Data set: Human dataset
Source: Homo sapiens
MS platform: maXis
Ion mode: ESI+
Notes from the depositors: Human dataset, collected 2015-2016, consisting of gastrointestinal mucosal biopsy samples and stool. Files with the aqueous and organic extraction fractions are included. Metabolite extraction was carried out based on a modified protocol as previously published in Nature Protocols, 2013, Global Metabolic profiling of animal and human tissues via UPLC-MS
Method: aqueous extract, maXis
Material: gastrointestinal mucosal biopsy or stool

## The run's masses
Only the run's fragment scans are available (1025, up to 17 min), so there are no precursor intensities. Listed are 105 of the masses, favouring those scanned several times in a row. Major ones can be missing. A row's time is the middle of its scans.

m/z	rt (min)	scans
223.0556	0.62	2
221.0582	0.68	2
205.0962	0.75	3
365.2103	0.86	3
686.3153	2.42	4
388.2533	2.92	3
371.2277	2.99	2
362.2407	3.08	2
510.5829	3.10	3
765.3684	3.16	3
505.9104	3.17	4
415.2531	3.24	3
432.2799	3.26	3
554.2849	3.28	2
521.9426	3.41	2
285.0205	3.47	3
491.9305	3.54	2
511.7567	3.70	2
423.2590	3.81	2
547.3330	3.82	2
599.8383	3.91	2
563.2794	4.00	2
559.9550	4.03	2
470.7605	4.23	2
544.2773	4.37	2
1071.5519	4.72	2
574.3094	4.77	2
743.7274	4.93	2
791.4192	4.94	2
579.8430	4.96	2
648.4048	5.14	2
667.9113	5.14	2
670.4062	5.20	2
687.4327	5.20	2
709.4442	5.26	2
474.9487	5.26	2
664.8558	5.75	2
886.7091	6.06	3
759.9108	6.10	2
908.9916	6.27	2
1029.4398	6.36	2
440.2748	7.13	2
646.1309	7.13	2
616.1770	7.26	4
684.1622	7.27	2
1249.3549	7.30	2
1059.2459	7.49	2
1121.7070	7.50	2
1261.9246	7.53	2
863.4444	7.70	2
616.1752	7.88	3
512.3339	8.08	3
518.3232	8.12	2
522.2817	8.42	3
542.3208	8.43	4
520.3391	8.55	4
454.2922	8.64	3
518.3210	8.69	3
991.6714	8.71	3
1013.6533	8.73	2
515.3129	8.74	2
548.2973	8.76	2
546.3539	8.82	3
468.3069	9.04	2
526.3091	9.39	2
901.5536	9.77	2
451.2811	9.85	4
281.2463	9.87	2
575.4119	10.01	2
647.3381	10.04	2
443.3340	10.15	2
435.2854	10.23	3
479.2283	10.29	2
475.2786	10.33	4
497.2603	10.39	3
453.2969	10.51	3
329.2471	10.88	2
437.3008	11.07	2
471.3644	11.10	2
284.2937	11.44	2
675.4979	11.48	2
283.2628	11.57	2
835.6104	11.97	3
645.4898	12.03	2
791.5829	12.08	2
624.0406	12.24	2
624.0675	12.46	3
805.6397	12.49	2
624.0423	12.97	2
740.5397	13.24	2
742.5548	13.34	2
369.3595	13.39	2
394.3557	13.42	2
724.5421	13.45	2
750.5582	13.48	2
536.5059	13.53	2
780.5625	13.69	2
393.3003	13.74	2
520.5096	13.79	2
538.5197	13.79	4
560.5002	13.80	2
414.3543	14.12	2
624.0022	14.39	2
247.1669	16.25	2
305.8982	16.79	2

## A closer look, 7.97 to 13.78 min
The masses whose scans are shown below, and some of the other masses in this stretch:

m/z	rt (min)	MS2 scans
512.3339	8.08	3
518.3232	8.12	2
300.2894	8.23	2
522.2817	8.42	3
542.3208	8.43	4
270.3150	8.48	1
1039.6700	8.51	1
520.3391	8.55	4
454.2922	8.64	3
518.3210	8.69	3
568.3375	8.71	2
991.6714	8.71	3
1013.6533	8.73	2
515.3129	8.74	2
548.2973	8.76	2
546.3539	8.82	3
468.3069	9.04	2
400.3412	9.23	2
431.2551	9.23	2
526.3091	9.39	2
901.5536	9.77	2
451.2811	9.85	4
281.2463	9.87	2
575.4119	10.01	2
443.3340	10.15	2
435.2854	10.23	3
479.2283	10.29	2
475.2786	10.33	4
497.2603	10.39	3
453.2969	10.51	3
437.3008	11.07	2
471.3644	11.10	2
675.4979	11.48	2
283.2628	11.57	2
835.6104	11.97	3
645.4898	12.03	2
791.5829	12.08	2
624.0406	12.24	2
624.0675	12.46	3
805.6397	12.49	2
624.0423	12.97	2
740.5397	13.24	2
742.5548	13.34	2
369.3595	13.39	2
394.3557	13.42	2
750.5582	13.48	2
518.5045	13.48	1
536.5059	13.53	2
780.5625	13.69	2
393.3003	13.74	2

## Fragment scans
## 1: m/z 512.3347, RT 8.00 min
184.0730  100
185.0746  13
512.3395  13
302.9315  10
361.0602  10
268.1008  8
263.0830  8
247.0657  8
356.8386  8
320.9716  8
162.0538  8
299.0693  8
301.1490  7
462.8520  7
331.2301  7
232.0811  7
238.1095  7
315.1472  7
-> Tentative composition C24H51NO8P+. (p = 0.75).
Annotated peaks: 162.0538 C9H8NO2+ | 184.0730 C5H15NO4P+

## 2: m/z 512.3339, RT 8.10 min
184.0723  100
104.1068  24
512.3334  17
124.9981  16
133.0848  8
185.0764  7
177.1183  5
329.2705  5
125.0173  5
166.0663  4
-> Ion C24H51NO8P+, likely [M+H]+ of C24H50NO8P; structure open. (p = 0.78).
Annotated peaks: 104.1068 C5H14NO+ | 124.9981 C2H6O4P+ | 133.0848 C6H13O3+ | 184.0723 C5H15NO4P+ | 512.3334 C24H51NO8P+ (precursor)

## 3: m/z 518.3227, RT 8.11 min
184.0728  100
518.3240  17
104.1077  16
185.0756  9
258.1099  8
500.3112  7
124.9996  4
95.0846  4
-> Level 3: LPC 18:3 | C26H48NO7P | [M+H]+. Double-bond position and branching are not determined.
Annotated peaks: 95.0846 C7H11+ | 104.1077 C5H14NO+ | 124.9996 C2H6O4P+ | 184.0728 C5H15NO4P+ | 500.3112 C26H47NO6P+ (H2O lost) | 518.3240 C26H49NO7P+ (precursor)

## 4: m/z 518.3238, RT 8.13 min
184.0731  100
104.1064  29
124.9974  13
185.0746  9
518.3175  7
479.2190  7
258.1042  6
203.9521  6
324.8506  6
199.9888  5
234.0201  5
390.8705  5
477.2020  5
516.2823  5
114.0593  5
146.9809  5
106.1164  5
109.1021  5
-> Tentatively the lipid LPC 18:3 (C26H48NO7P, [M+H]+). (p = 0.59).
Annotated peaks: 104.1064 C5H14NO+ | 109.1021 C8H13+ | 518.3175 C26H49NO7P+ (precursor)

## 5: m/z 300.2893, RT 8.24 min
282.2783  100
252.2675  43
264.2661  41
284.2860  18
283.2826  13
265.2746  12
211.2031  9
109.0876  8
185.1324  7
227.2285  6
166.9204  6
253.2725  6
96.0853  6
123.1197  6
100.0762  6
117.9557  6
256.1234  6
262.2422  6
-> Ion C18H38NO2+, likely [M+H]+ of C18H37NO2; structure open. (p = 0.87).
Annotated peaks: 100.0762 C5H10NO+ | 211.2031 C14H27O+ (C4H11NO lost) | 252.2675 C17H34N+ (CH4O2 lost) | 264.2661 C18H34N+ (2 H2O lost) | 282.2783 C18H36NO+ (H2O lost)

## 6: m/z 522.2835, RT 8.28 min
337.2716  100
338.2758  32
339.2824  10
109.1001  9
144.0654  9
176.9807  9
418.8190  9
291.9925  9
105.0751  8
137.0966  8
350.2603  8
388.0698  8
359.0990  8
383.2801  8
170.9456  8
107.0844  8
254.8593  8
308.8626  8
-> Tentative composition C24H45NO9P+. (p = 0.66).
Annotated peaks: 107.0844 C8H11+ | 109.1001 C8H13+ | 137.0966 C9H13O+ | 144.0654 C6H10NO3+ | 337.2716 C21H37O3+ | 383.2801 C22H39O5+

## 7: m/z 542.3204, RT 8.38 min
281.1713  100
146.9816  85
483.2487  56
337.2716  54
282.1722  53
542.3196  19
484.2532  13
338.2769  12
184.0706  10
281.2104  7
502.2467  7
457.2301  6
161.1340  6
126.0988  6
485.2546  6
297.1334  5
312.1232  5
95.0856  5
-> Tentative composition C28H49NO7P+. (p = 0.59).
Annotated peaks: 95.0856 C7H11+ | 281.1713 C16H25O4+ | 281.2104 C17H29O3+ | 337.2716 C21H37O3+ | 457.2301 C23H38O7P+ (C5H11N lost) | 483.2487 C25H40O7P+ (C3H9N lost) | 542.3196 C28H49NO7P+ (precursor)

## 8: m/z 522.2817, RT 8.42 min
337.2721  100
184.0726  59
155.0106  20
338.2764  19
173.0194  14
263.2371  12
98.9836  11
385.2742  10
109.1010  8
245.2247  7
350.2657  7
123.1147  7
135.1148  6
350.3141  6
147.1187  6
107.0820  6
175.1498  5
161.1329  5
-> Tentatively the lipid LPS 18:2 (C24H44NO9P, [M+H]+). This scan alone may not settle the call. (p = 0.70).
Annotated peaks: 98.9836 H4O4P+ | 109.1010 C8H13+ | 135.1148 C10H15+ | 161.1329 C12H17+ | 173.0194 C3H10O6P+ | 184.0726 C5H15NO4P+ | 245.2247 C18H29+ | 263.2371 C18H31O+ | 337.2721 C21H37O3+ | 350.2657 C21H36NO3+

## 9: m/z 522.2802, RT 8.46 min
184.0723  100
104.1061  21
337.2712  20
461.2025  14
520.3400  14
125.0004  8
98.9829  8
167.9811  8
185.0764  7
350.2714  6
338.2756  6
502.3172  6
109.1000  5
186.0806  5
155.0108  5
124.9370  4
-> Tentatively the lipid LPS 18:2 (C24H44NO9P, [M+H]+). This scan alone may not settle the call. (p = 0.65).
Annotated peaks: 98.9829 H4O4P+ | 104.1061 C5H14NO+ | 109.1000 C8H13+ | 125.0004 C2H6O4P+ | 184.0723 C5H15NO4P+ | 337.2712 C21H37O3+

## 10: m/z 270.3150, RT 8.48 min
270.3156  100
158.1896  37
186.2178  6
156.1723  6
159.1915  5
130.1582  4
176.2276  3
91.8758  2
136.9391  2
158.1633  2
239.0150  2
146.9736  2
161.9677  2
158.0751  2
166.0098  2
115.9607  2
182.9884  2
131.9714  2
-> Tentative composition C18H40N+. (p = 0.89). Class: Organonitrogen compounds. May be an in-source fragment.
Annotated peaks: 130.1582 C8H20N+ | 158.1896 C10H24N+ | 270.3156 C18H40N+ (precursor)

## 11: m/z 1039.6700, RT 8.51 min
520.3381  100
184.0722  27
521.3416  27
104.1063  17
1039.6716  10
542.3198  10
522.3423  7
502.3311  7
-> Tentative composition C52H101N2O14P2+. Some main peaks are unassigned, so the spectrum may be mixed.

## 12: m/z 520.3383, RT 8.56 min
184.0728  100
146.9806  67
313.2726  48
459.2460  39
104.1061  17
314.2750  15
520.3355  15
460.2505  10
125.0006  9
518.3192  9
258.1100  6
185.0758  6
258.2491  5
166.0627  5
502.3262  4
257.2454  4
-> Ion C26H51NO7P+, likely [M+H]+ of C26H50NO7P; structure open. (p = 0.96).
Annotated peaks: 104.1061 C5H14NO+ | 125.0006 C2H6O4P+ | 166.0627 C5H13NO3P+ | 184.0728 C5H15NO4P+ | 257.2454 C16H33O2+ | 313.2726 C19H37O3+ | 502.3262 C26H49NO6P+ (H2O lost) | 520.3355 C26H51NO7P+ (precursor)

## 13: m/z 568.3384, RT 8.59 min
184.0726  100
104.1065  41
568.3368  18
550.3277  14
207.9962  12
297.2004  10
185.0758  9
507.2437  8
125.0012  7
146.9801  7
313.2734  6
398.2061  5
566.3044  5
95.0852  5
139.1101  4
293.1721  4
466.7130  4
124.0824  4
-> Likely the lipid LPC 22:6 (C30H50NO7P, [M+H]+). (p = 0.76).
Annotated peaks: 95.0852 C7H11+ | 104.1065 C5H14NO+ | 139.1101 C9H15O+ | 184.0726 C5H15NO4P+ | 293.1721 C17H25O4+ | 313.2734 C19H37O3+ | 398.2061 C20H33NO5P+ | 550.3277 C30H49NO6P+ (H2O lost) | 568.3368 C30H51NO7P+ (precursor)

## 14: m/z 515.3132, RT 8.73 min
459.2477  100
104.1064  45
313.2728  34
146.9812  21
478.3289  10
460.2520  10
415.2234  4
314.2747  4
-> Neutral losses: C4H8 to 459.2477. Small ions: 104.1064 C5H14NO+.

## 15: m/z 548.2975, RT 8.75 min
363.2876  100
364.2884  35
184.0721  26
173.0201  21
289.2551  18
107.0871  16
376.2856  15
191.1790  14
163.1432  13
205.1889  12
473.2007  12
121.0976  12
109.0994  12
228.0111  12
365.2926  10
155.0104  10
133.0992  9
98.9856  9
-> Likely the lipid LPS 20:3 (C26H46NO9P, [M+H]+). (p = 0.76).
Annotated peaks: 109.0994 C8H13+ | 133.0992 C10H13+ | 155.0104 C3H8O5P+ | 173.0201 C3H10O6P+ | 184.0721 C5H15NO4P+ | 191.1790 C14H23+ | 363.2876 C23H39O3+ | 376.2856 C23H38NO3+

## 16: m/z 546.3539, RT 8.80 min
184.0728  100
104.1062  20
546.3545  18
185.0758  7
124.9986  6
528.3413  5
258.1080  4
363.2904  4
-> Tentatively the lipid LPC 20:3 (C28H52NO7P, [M+H]+). (p = 0.52).
Annotated peaks: 104.1062 C5H14NO+ | 124.9986 C2H6O4P+ | 184.0728 C5H15NO4P+ | 258.1080 C8H21NO6P+ | 528.3413 C28H51NO6P+ (H2O lost) | 546.3545 C28H53NO7P+ (precursor)

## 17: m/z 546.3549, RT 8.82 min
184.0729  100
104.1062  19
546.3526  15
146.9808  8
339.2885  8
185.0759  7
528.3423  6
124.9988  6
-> Tentatively the lipid LPC 20:3 (C28H52NO7P, [M+H]+). (p = 0.52).
Annotated peaks: 104.1062 C5H14NO+ | 124.9988 C2H6O4P+ | 184.0729 C5H15NO4P+ | 339.2885 C21H39O3+ | 528.3423 C28H51NO6P+ (H2O lost) | 546.3526 C28H53NO7P+ (precursor)

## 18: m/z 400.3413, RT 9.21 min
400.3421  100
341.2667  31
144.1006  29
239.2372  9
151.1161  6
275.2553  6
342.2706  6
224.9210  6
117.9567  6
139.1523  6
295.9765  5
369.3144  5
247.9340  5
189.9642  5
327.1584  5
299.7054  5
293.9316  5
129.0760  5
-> Composition C23H46NO4+; not identified further.

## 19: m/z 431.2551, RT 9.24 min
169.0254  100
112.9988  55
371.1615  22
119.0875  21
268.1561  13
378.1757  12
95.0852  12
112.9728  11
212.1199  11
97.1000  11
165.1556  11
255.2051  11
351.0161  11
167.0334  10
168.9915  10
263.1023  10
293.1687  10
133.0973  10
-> Tentative composition C22H40O6P+. This ion alone may not settle the call. (p = 0.78).
Annotated peaks: 95.0852 C7H11+ | 97.1000 C7H13+ | 112.9988 CH6O4P+ | 169.0254 C4H10O5P+ | 263.1023 C11H20O5P+

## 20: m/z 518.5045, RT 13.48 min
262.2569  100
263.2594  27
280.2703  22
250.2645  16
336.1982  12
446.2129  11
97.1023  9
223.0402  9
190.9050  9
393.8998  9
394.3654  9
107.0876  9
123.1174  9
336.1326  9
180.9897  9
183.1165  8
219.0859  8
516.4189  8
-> Small ions: 123.1174 C9H15+, 97.1023 C7H13+.

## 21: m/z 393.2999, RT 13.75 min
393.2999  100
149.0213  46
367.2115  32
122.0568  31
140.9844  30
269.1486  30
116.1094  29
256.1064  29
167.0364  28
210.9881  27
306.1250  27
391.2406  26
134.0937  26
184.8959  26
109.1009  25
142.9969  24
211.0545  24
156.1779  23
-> Tentative composition C24H41O4+. Some main peaks are unassigned, so the spectrum may be mixed.

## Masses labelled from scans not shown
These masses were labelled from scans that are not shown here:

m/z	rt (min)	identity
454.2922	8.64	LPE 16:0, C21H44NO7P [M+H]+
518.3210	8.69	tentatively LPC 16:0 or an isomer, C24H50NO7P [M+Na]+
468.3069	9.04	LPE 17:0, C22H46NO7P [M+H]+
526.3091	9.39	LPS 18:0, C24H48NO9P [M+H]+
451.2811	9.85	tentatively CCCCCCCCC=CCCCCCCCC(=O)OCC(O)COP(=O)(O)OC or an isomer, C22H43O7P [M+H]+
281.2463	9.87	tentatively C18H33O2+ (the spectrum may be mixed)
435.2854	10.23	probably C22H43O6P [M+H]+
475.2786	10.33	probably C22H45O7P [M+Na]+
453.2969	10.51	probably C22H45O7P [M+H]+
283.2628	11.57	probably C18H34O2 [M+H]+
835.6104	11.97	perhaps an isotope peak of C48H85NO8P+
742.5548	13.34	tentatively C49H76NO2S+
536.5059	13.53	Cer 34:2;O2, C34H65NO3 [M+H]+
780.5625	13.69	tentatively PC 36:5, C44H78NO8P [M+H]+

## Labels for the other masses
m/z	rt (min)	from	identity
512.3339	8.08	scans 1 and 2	probably C24H50NO8P [M+H]+
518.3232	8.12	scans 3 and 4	LPC 18:3, C26H48NO7P [M+H]+
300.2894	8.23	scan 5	probably C18H37NO2 [M+H]+
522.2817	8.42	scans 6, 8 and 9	tentatively LPS 18:2, C24H44NO9P [M+H]+
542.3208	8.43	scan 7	tentatively C28H49NO7P+
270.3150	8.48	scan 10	tentatively C18H40N+
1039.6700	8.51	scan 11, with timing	probably [2M+H]+ of the molecule that gives 520.3391 (C26H50NO7P)
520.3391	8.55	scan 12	probably C26H50NO7P [M+H]+
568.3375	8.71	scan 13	likely LPC 22:6, C30H50NO7P [M+H]+
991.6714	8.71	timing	probably [2M+H]+ of the molecule that gives 518.3210 (tentatively LPC 16:0 or an isomer)
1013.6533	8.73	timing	probably [2M+Na]+ of the molecule that gives 518.3210 (tentatively LPC 16:0 or an isomer)
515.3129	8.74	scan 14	no label
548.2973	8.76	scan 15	likely LPS 20:3, C26H46NO9P [M+H]+
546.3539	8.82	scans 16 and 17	tentatively LPC 20:3, C28H52NO7P [M+H]+
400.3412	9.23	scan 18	probably C23H46NO4+
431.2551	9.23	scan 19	tentatively C22H40O6P+
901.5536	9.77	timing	probably [2M+H]+ of the molecule that gives 451.2811 (tentatively CCCCCCCCC=CCCCCCCCC(=O)OCC(O)COP(=O)(O)OC or an isomer)
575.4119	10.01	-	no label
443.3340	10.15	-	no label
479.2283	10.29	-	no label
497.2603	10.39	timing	probably [M+2Na-H]+ of the molecule that gives 475.2786 (C22H45O7P)
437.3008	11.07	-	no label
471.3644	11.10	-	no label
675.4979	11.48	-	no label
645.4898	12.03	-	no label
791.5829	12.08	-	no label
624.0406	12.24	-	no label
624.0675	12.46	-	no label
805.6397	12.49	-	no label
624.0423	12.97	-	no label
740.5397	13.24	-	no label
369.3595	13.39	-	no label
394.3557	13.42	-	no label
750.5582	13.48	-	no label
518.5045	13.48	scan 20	no label
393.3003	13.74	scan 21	tentatively C24H41O4+ (the spectrum may be mixed)

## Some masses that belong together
- At 8.55 min, 2 masses probably come from one molecule, C26H50NO7P: 520.3391 [M+H]+ and 1039.6700 [2M+H]+.
- At 8.69 min, 3 masses probably come from one molecule, tentatively LPC 16:0 or an isomer (C24H50NO7P): 518.3210 [M+Na]+, 991.6714 [2M+H]+ and 1013.6533 [2M+Na]+.
- At 9.85 min, 2 masses probably come from one molecule, tentatively CCCCCCCCC=CCCCCCCCC(=O)OCC(O)COP(=O)(O)OC or an isomer (C22H43O7P): 451.2811 [M+H]+ and 901.5536 [2M+H]+.
- At 10.33 min, 2 masses probably come from one molecule, C22H45O7P: 475.2786 [M+Na]+ and 497.2603 [M+2Na-H]+.